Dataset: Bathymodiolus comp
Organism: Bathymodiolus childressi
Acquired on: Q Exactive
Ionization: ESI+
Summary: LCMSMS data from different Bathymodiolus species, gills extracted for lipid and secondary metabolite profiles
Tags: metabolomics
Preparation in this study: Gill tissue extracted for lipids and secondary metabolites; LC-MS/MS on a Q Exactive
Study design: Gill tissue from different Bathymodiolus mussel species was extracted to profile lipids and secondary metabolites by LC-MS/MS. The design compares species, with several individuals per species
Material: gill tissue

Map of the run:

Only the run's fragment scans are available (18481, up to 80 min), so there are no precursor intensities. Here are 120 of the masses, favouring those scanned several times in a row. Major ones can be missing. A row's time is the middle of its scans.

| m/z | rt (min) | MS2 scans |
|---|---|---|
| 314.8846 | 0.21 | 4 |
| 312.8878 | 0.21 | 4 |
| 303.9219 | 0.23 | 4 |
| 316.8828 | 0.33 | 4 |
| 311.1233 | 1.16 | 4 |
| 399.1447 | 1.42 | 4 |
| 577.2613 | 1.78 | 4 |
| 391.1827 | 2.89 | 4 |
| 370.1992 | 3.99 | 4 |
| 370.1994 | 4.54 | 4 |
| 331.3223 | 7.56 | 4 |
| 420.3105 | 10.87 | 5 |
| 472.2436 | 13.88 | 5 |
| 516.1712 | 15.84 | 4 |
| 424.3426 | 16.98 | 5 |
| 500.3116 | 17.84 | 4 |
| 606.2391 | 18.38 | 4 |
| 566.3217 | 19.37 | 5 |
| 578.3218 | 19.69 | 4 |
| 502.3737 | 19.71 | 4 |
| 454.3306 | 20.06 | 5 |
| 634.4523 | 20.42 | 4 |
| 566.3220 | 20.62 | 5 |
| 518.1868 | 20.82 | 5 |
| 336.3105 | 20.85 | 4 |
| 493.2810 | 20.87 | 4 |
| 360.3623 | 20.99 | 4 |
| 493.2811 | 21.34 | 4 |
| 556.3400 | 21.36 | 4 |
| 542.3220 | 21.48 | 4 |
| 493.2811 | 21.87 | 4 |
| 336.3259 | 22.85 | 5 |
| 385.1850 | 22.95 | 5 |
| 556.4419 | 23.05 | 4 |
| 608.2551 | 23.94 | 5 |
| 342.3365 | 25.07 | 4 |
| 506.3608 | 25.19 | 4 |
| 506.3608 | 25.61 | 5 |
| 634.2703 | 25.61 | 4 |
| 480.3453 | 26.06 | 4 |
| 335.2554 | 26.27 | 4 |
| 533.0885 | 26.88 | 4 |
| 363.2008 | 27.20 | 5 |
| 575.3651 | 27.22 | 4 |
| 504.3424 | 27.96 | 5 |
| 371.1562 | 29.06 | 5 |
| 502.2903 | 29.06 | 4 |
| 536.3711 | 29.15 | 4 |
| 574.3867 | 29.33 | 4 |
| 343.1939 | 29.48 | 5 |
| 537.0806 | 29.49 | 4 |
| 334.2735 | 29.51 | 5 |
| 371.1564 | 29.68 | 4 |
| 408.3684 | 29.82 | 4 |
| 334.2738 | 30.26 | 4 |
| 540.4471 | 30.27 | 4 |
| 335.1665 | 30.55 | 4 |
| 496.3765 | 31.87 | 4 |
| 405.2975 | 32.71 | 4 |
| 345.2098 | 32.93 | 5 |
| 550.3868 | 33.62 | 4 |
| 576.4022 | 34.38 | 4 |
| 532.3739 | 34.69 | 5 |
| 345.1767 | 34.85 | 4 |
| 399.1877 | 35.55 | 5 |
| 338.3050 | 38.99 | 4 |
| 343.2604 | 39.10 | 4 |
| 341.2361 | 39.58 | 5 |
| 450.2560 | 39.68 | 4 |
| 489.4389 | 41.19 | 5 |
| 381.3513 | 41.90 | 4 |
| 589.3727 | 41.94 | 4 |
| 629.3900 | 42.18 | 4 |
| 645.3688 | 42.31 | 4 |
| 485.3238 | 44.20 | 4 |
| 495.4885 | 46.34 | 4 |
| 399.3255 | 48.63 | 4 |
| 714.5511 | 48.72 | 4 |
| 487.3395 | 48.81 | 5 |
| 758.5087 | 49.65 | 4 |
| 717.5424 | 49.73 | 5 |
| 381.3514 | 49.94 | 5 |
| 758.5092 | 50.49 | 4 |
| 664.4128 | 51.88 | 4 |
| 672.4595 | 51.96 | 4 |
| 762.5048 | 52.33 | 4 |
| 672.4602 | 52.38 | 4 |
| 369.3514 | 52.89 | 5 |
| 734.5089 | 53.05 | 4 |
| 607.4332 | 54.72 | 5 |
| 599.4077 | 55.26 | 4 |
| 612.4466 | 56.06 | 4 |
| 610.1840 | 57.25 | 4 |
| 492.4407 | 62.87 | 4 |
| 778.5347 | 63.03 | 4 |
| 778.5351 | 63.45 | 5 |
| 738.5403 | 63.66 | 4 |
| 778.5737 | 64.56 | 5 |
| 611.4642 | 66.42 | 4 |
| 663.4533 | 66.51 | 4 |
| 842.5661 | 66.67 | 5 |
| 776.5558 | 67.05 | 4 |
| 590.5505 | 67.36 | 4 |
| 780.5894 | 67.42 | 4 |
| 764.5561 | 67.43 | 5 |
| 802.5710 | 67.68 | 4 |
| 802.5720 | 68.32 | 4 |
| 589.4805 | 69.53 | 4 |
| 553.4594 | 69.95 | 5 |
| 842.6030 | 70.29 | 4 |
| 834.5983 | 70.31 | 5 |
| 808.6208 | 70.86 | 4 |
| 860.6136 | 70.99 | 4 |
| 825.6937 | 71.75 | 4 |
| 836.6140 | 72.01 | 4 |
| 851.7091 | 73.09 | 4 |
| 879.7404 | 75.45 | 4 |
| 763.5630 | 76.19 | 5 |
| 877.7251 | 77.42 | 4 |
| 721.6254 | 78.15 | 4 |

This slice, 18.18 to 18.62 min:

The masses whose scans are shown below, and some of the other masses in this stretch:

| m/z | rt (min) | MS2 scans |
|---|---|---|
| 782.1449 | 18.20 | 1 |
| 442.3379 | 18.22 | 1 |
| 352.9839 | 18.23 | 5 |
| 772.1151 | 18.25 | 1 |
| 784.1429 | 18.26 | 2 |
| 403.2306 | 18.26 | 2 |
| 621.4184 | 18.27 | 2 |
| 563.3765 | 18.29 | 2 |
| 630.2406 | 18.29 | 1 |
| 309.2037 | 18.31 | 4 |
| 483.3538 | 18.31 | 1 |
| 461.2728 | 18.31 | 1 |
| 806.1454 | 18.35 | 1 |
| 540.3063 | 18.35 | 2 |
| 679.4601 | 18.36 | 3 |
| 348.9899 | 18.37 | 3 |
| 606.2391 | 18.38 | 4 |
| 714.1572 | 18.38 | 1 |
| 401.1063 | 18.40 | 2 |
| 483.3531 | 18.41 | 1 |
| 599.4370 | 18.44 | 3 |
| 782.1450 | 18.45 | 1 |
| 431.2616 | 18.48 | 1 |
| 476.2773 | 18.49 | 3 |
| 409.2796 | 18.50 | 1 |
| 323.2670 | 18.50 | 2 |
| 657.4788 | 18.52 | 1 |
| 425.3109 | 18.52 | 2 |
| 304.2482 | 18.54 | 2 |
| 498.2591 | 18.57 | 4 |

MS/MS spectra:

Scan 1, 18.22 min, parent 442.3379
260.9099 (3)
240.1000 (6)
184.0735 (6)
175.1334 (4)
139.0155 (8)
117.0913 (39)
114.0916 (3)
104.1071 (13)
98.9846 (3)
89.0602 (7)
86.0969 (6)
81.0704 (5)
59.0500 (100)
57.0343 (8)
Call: Likely PPG (7), CC(O)COC(C)COC(C)COC(C)COC(C)COC(C)COC(C)CO or a close isomer (C21H44O8, [M+NH4]+). Estimated probability 0.90. Likely class: Organooxygen compounds.
Possible structures for C21H44O8 [M+NH4]+ (probability): PPG (7), CC(O)COC(C)COC(C)COC(C)COC(C)COC(C)COC(C)CO (0.33) | CC(O)COCC(C)OCC(C)OCC(C)OCC(C)OCC(C)OCC(C)O (0.06) | not listed (0.61)
Fragment ions: 175.1334: C9H19O3+ | 117.0913: C6H13O2+ | 89.0602: C4H9O2+ | 81.0704: C6H9+ | 59.0500: C3H7O+ | 57.0343: C3H5O+

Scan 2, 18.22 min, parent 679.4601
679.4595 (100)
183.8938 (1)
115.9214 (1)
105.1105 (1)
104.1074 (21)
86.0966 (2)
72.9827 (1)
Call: Best ion formula, uncertain: C33H68NaO12+. This ion alone may not settle the call.

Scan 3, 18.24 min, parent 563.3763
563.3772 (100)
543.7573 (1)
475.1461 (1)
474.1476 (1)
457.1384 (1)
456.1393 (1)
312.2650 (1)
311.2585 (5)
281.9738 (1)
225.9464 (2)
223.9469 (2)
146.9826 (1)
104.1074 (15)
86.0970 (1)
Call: Composition C27H56NaO10+; not identified further. This ion alone may not settle the call.

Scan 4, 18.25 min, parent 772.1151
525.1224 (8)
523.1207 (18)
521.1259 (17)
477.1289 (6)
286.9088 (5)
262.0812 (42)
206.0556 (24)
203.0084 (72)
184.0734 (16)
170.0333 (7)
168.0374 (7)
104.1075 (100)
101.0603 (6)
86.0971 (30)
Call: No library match. Formula: undetermined. Fragments with one fitting formula: 104.1075 C5H14NO+, 101.0603 C5H9O2+, 86.0971 C5H12N+.

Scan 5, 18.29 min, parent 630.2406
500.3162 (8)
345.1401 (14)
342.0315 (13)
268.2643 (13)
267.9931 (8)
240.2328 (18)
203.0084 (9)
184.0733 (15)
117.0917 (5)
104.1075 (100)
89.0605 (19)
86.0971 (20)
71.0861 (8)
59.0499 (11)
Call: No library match. Formula: undetermined. Fragments with one fitting formula: 104.1075 C5H14NO+, 89.0605 C4H9O2+, 86.0971 C5H12N+, 71.0861 C5H11+, 59.0499 C3H7O+.

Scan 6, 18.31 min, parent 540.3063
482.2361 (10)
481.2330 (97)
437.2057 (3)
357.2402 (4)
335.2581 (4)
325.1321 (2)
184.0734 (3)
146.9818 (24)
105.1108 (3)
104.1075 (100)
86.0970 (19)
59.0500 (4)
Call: Likely formula C26H48NO7P ([M+Na]+, ion C26H48NNaO7P+). Estimated probability 0.99. Likely class: Glycerophospholipids.
Fragment ions: 481.2330: C23H39NaO7P+ loss of C3H9N | 146.9818: C2H5NaO4P+ | 104.1075: C5H14NO+ | 86.0970: C5H12N+

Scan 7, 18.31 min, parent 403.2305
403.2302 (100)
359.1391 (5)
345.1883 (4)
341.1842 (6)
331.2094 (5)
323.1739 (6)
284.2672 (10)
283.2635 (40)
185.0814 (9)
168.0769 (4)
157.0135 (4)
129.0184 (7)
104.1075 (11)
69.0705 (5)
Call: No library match. Formula: undetermined. Fragments with one fitting formula: 168.0769 C7H10N3O2+, 104.1075 C5H14NO+, 69.0705 C5H9+.

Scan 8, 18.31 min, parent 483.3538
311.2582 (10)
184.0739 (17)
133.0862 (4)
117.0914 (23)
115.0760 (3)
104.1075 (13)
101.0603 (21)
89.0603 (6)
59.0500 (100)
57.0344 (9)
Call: [M+H]+ of C24H50O9; a weak lead is CC(O)COC(C)COC(C)COC(C)COCC(C)OCC(C)OCC(C)OCC(C)O or something close to it. Estimated probability 0.50. Likely class: Organooxygen compounds.
Fragment ions: 117.0914: C6H13O2+ | 101.0603: C5H9O2+ | 89.0603: C4H9O2+ | 59.0500: C3H7O+ | 57.0344: C3H5O+

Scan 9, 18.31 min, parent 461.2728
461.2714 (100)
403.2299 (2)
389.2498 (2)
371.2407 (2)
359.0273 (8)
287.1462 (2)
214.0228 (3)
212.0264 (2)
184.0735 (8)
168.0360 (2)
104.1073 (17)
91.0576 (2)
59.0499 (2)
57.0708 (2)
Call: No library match. Formula: undetermined. Fragments with one fitting formula: 104.1073 C5H14NO+, 59.0499 C3H7O+.

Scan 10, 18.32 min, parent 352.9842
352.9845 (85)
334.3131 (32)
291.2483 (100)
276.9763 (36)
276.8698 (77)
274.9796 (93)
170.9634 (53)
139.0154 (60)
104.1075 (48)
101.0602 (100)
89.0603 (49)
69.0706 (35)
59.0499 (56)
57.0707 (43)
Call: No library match. Formula: undetermined. Fragments with one fitting formula: 104.1075 C5H14NO+, 101.0602 C5H9O2+, 89.0603 C4H9O2+, 69.0706 C5H9+.

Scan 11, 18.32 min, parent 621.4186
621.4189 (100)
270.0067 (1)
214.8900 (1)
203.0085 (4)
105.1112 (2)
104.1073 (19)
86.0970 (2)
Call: Composition C30H62NaO11+; not identified further. This ion alone may not settle the call.

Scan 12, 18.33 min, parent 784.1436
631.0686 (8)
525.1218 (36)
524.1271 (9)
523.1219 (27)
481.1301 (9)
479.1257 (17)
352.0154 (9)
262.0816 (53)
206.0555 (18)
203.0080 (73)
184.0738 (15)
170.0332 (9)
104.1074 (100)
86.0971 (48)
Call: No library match. Formula: undetermined. Fragments with one fitting formula: 104.1074 C5H14NO+, 86.0971 C5H12N+.

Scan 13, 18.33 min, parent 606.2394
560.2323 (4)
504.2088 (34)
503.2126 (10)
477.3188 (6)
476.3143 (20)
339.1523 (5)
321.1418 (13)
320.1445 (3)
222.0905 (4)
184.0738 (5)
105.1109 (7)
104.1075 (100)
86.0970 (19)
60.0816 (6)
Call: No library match. Formula: undetermined. Fragments with one fitting formula: 104.1075 C5H14NO+, 86.0970 C5H12N+.

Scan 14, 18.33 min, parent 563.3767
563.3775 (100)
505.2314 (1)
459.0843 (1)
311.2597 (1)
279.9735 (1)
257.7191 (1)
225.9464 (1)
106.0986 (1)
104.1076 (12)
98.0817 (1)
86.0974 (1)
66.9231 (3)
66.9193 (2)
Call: Composition C27H56NaO10+; not identified further. This ion alone may not settle the call.

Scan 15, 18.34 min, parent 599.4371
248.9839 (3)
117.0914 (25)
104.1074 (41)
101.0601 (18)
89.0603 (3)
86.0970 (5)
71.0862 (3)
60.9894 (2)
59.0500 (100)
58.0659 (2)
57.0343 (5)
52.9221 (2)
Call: [M+H]+ of C30H62O11; a weak lead is CC(O)COC(C)COC(C)COC(C)COC(C)COCC(C)OCC(C)OCC(C)OCC(C)OCC(C)O or something close to it. Estimated probability 0.51. Likely class: Organooxygen compounds.
Fragment ions: 117.0914: C6H13O2+ | 101.0601: C5H9O2+ | 59.0500: C3H7O+ | 57.0343: C3H5O+

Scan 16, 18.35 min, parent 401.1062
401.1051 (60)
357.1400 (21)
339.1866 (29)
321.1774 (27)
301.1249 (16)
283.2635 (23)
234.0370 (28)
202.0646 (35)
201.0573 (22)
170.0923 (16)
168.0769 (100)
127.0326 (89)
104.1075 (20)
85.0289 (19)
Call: Likely formula C14H20N6O4S2 ([M+H]+, ion C14H21N6O4S2+). Estimated probability 0.77.
Possible structures for C14H20N6O4S2 [M+H]+ (probability): ovothiol A disulfide, Cn1cnc(SSc2ncn(C)c2CC(N)C(=O)O)c1CC(N)C(=O)O (0.26) | Cn1cnc(CC(N)C(=O)O)c1SSc1c(CC(N)C(=O)O)ncn1C (0.15) | not listed (0.59)
Fragment ions: 401.1051: precursor | 301.1249: C14H17N6S+ | 234.0370: C7H12N3O2S2+ | 202.0646: C7H12N3O2S+ | 201.0573: C7H11N3O2S+• | 170.0923: C7H12N3O2+ | 168.0769: C7H10N3O2+ | 127.0326: C5H7N2S+ | 104.1075: C5H14NO+ | 85.0289: C4H5O2+

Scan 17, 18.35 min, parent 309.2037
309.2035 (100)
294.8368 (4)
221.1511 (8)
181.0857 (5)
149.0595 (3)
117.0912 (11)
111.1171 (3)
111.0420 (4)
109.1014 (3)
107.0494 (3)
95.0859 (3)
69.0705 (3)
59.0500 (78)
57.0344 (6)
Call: [M+Na]+ of C16H30O4; best candidate, uncertain: 2,2,4-Trimethyl-1,3-pentadienol diisobutyrate, CC(C)C(=O)OCC(C)(C)C(OC(=O)C(C)C)C(C)C. Estimated probability 0.51.
Possible structures for C16H30O4 [M+Na]+ (probability): 2,2,4-Trimethyl-1,3-pentadienol diisobutyrate, CC(C)C(=O)OCC(C)(C)C(OC(=O)C(C)C)C(C)C (0.51) | not listed (0.49)
Fragment ions: 309.2035: precursor | 221.1511: C12H22NaO2+ loss of C4H8O2 | 117.0912: C6H13O2+ | 111.1171: C8H15+ | 111.0420: C4H8NaO2+ | 109.1014: C8H13+ | 59.0500: C3H7O+ | 57.0344: C3H5O+

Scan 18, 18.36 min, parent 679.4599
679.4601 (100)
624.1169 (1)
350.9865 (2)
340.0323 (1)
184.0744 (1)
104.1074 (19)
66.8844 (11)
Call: Best ion formula, uncertain: C33H68NaO12+. This ion alone may not settle the call.

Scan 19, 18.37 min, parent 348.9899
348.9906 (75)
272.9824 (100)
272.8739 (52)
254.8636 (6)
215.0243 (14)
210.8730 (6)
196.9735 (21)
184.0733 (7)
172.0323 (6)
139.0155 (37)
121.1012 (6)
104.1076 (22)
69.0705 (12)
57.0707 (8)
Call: Likely Tris(1-chloro-2-propyl)phosphate, CC(CCl)OP(=O)(OC(C)CCl)OC(C)CCl or a close isomer (C9H18Cl3O4P, [M+Na]+).

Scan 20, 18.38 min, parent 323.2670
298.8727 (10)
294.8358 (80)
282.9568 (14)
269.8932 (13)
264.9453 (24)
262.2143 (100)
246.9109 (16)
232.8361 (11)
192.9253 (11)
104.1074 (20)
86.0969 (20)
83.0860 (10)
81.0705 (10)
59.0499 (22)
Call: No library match. Formula: undetermined. Fragments with one fitting formula: 104.1074 C5H14NO+, 86.0969 C5H12N+, 83.0860 C6H11+, 81.0705 C6H9+.

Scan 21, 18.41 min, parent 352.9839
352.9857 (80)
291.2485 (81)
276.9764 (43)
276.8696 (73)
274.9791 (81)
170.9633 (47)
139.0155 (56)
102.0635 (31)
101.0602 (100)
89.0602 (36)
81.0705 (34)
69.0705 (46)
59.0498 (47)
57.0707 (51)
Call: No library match. Formula: undetermined. Fragments with one fitting formula: 101.0602 C5H9O2+, 89.0602 C4H9O2+, 81.0705 C6H9+, 69.0705 C5H9+, 59.0498 C3H7O+.

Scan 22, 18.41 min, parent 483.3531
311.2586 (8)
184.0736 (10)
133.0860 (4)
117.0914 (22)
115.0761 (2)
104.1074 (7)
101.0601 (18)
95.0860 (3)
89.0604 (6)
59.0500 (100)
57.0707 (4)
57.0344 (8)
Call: [M+H]+ of C24H50O9; best candidate, uncertain: PPG (8), CC(O)COC(C)COC(C)COC(C)COC(C)COC(C)COC(C)COC(C)CO. Estimated probability 0.57. Likely class: Organooxygen compounds.
Possible structures for C24H50O9 [M+H]+ (probability): PPG (8), CC(O)COC(C)COC(C)COC(C)COC(C)COC(C)COC(C)COC(C)CO (0.57) | not listed (0.43)
Fragment ions: 117.0914: C6H13O2+ | 101.0601: C5H9O2+ | 89.0604: C4H9O2+ | 59.0500: C3H7O+ | 57.0344: C3H5O+

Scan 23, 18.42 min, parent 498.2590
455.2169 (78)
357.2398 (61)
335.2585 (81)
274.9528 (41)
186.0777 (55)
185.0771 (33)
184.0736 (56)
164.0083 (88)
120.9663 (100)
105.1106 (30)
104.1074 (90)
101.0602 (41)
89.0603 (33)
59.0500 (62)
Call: Composition C23H42NNaO7P+; not identified further. Estimated probability 0.97. Likely class: Glycerophospholipids.
Fragment ions: 455.2169: C21H37NaO7P+ loss of C2H5N | 335.2585: C21H35O3+ | 186.0777: C8H12NO4+ | 164.0083: C2H8NNaO4P+ | 104.1074: C5H14NO+ | 101.0602: C5H9O2+ | 89.0603: C4H9O2+ | 59.0500: C3H7O+

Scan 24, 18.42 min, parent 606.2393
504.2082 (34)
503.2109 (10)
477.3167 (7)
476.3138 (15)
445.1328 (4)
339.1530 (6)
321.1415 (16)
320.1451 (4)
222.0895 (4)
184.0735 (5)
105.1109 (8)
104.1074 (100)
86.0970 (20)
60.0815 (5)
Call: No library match. Formula: undetermined. Fragments with one fitting formula: 104.1074 C5H14NO+, 86.0970 C5H12N+, 60.0815 C3H10N+.

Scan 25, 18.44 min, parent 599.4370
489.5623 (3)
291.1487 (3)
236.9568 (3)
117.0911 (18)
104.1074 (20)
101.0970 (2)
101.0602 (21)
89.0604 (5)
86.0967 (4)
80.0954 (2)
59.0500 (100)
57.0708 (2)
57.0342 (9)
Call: [M+H]+ of C30H62O11; a weak lead is CC(O)COC(C)COC(C)COC(C)COC(C)COCC(C)OCC(C)OCC(C)OCC(C)OCC(C)O or something close to it. Estimated probability 0.51. Likely class: Organooxygen compounds.
Fragment ions: 117.0911: C6H13O2+ | 101.0602: C5H9O2+ | 89.0604: C4H9O2+ | 59.0500: C3H7O+ | 57.0342: C3H5O+

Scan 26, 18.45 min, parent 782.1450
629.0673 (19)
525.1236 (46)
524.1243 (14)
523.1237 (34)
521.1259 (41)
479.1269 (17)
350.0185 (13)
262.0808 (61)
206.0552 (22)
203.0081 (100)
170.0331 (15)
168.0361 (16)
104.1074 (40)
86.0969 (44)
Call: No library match. Formula: undetermined. Fragments with one fitting formula: 104.1074 C5H14NO+, 86.0969 C5H12N+.

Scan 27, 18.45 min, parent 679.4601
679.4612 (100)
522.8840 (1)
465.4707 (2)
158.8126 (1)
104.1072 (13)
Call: Best ion formula, uncertain: C33H68NaO12+. This ion alone may not settle the call.

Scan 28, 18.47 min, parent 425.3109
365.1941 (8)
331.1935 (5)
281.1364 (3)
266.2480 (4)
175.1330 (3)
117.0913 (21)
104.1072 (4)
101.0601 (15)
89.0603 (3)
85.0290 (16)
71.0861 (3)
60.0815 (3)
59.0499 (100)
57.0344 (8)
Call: [M+H]+ of C21H44O8: PPG (7), CC(O)COC(C)COC(C)COC(C)COC(C)COC(C)COC(C)CO, or an isomer much like it. Estimated probability 0.93. Likely class: Organooxygen compounds.
Possible structures for C21H44O8 [M+H]+ (probability): PPG (7), CC(O)COC(C)COC(C)COC(C)COC(C)COC(C)COC(C)CO (0.33) | CC(O)COCC(C)OCC(C)OCC(C)OCC(C)OCC(C)OCC(C)O (0.03) | not listed (0.64)
Fragment ions: 117.0913: C6H13O2+ | 101.0601: C5H9O2+ | 85.0290: C4H5O2+ | 59.0499: C3H7O+ | 57.0344: C3H5O+

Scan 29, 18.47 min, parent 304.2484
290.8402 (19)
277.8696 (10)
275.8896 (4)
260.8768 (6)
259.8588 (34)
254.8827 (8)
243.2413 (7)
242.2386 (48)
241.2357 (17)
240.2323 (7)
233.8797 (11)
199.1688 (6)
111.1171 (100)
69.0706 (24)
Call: [M+NH4]+ of C16H30O4; best candidate, uncertain: 2,2,4-Trimethyl-1,3-pentadienol diisobutyrate, CC(C)C(=O)OCC(C)(C)C(OC(=O)C(C)C)C(C)C.

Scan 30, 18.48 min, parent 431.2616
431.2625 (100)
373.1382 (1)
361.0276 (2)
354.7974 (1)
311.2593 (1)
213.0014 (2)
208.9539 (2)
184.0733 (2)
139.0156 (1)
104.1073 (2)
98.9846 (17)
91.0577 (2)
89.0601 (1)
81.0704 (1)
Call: Composition C20H40NaO8+; not identified further. This ion alone may not settle the call. Estimated probability 0.91.
Fragment ions: 431.2625: precursor | 311.2593: C19H35O3+ | 89.0601: C4H9O2+ | 81.0704: C6H9+

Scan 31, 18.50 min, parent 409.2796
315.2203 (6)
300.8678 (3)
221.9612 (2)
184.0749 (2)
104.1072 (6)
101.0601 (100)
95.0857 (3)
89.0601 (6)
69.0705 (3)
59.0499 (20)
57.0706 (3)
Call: Composition C20H41O8+; not identified further. Estimated probability 0.92.
Possible structures for C20H40O8 [M+H]+ (probability): CC(=O)OCC(C)OCC(C)OCC(C)OCC(C)OCC(C)OCC(C)O (in silico) (0.11) | CC(=O)OC(C)COC(C)COC(C)COC(C)COC(C)COC(C)CO (in silico) (0.08) | not listed (0.81)
Fragment ions: 101.0601: C5H9O2+ | 89.0601: C4H9O2+ | 59.0499: C3H7O+

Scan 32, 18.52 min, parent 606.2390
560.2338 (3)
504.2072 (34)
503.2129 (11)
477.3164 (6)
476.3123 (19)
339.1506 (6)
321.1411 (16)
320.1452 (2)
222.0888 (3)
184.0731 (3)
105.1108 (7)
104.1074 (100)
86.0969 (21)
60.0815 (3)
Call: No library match. Formula: undetermined. Fragments with one fitting formula: 104.1074 C5H14NO+, 86.0969 C5H12N+.

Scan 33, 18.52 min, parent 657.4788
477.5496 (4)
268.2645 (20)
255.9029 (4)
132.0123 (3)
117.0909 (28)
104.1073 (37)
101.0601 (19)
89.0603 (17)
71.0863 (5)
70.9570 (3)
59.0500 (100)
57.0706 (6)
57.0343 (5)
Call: [M+H]+ of C33H68O12; best candidate, uncertain: PPG (11), CC(O)COC(C)COC(C)COC(C)COC(C)COC(C)COC(C)COC(C)COC(C)COC(C)COC(C)CO. Estimated probability 0.67. Likely class: Organooxygen compounds.
Possible structures for C33H68O12 [M+H]+ (probability): PPG (11), CC(O)COC(C)COC(C)COC(C)COC(C)COC(C)COC(C)COC(C)COC(C)COC(C)COC(C)CO (0.67) | not listed (0.33)
Fragment ions: 117.0909: C6H13O2+ | 101.0601: C5H9O2+ | 89.0603: C4H9O2+ | 71.0863: C5H11+ | 59.0500: C3H7O+ | 57.0706: C4H9+ | 57.0343: C3H5O+

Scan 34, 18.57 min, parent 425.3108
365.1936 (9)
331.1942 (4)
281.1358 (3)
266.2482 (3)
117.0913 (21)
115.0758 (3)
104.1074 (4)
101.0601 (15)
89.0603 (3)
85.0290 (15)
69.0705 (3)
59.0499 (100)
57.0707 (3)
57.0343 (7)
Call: [M+H]+ of C21H44O8: PPG (7), CC(O)COC(C)COC(C)COC(C)COC(C)COC(C)COC(C)CO, or an isomer much like it. Estimated probability 0.93. Likely class: Organooxygen compounds.
Possible structures for C21H44O8 [M+H]+ (probability): PPG (7), CC(O)COC(C)COC(C)COC(C)COC(C)COC(C)COC(C)CO (0.33) | CC(O)COCC(C)OCC(C)OCC(C)OCC(C)OCC(C)OCC(C)O (0.03) | not listed (0.64)
Fragment ions: 117.0913: C6H13O2+ | 101.0601: C5H9O2+ | 85.0290: C4H5O2+ | 59.0499: C3H7O+ | 57.0343: C3H5O+

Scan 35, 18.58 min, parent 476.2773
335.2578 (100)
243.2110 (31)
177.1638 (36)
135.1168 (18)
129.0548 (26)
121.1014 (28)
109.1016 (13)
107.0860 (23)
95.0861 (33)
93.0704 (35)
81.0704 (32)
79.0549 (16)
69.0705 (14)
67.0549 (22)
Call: lysophosphatidylethanolamine; LPE 18:3; C23H42NO7P; [M+H]+. The chain is known only by its carbons and double bonds.
Fragment ions: 243.2110: C18H27+ | 177.1638: C13H21+ | 135.1168: C10H15+ | 129.0548: C6H9O3+ | 121.1014: C9H13+ | 109.1016: C8H13+ | 107.0860: C8H11+ | 95.0861: C7H11+ | 93.0704: C7H9+ | 81.0704: C6H9+ | 79.0549: C6H7+ | 69.0705: C5H9+ | 67.0549: C5H7+

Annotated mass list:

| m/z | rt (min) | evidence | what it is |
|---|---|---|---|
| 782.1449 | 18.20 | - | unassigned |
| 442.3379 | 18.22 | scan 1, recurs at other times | likely PPG (7) or an isomer, C21H44O8 [M+NH4]+, usually a lab contaminant (perhaps background, or a peak's tail) |
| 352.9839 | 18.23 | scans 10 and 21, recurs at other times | unassigned (perhaps background, or a peak's tail) |
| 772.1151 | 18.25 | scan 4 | unassigned |
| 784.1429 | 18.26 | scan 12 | unassigned |
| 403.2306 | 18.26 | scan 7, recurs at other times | unassigned (perhaps background, or a peak's tail) |
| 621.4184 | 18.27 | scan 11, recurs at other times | probably C30H62NaO11+ (perhaps background, or a peak's tail) |
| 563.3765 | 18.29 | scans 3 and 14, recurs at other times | probably C27H56NaO10+ (perhaps background, or a peak's tail) |
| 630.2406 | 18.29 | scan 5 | unassigned |
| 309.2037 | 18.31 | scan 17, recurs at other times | tentatively 2,2,4-Trimethyl-1,3-pentadienol diisobutyrate, C16H30O4 [M+Na]+, usually a lab contaminant (perhaps background, or a peak's tail) |
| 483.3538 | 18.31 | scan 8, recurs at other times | tentatively CC(O)COC(C)COC(C)COC(C)COCC(C)OCC(C)OCC(C)OCC(C)O or an isomer, C24H50O9 [M+H]+ (perhaps background, or a peak's tail) |
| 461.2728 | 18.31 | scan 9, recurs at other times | unassigned (perhaps background, or a peak's tail) |
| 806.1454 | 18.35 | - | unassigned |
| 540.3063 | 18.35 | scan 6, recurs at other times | probably C26H48NO7P [M+Na]+ (perhaps background, or a peak's tail) |
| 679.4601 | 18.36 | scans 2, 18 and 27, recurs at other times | tentatively C33H68NaO12+ (perhaps background, or a peak's tail) |
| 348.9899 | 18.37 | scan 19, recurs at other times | likely Tris(1-chloro-2-propyl)phosphate or an isomer, C9H18Cl3O4P [M+Na]+, usually a lab contaminant (perhaps background, or a peak's tail) |
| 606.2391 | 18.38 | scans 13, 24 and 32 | unassigned |
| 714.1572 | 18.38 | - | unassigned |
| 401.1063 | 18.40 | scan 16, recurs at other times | probably C14H20N6O4S2 [M+H]+ (perhaps background, or a peak's tail) |
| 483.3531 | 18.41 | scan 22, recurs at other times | tentatively PPG (8), C24H50O9 [M+H]+, usually a lab contaminant (perhaps background, or a peak's tail) |
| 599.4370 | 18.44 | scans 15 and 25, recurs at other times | tentatively CC(O)COC(C)COC(C)COC(C)COC(C)COCC(C)OCC(C)OCC(C)OCC(C)OCC(C)O or an isomer, C30H62O11 [M+H]+, usually a lab contaminant (perhaps background, or a peak's tail) |
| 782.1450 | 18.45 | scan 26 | unassigned |
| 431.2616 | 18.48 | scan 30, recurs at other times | probably C20H40NaO8+ (perhaps background, or a peak's tail) |
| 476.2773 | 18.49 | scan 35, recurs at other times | LPE 18:3, C23H42NO7P [M+H]+ (perhaps background, or a peak's tail) |
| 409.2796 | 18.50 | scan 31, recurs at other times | C20H41O8+ (perhaps background, or a peak's tail) |
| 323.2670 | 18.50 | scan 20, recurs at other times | unassigned (perhaps background, or a peak's tail) |
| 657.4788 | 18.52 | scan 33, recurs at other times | tentatively PPG (11), C33H68O12 [M+H]+, usually a lab contaminant (perhaps background, or a peak's tail) |
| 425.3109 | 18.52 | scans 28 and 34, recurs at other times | PPG (7) or an isomer, C21H44O8 [M+H]+, usually a lab contaminant (perhaps background, or a peak's tail) |
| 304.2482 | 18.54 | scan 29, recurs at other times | tentatively 2,2,4-Trimethyl-1,3-pentadienol diisobutyrate, C16H30O4 [M+NH4]+, usually a lab contaminant (perhaps background, or a peak's tail) |
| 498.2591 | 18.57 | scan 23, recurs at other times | C23H42NNaO7P+ (perhaps background, or a peak's tail) |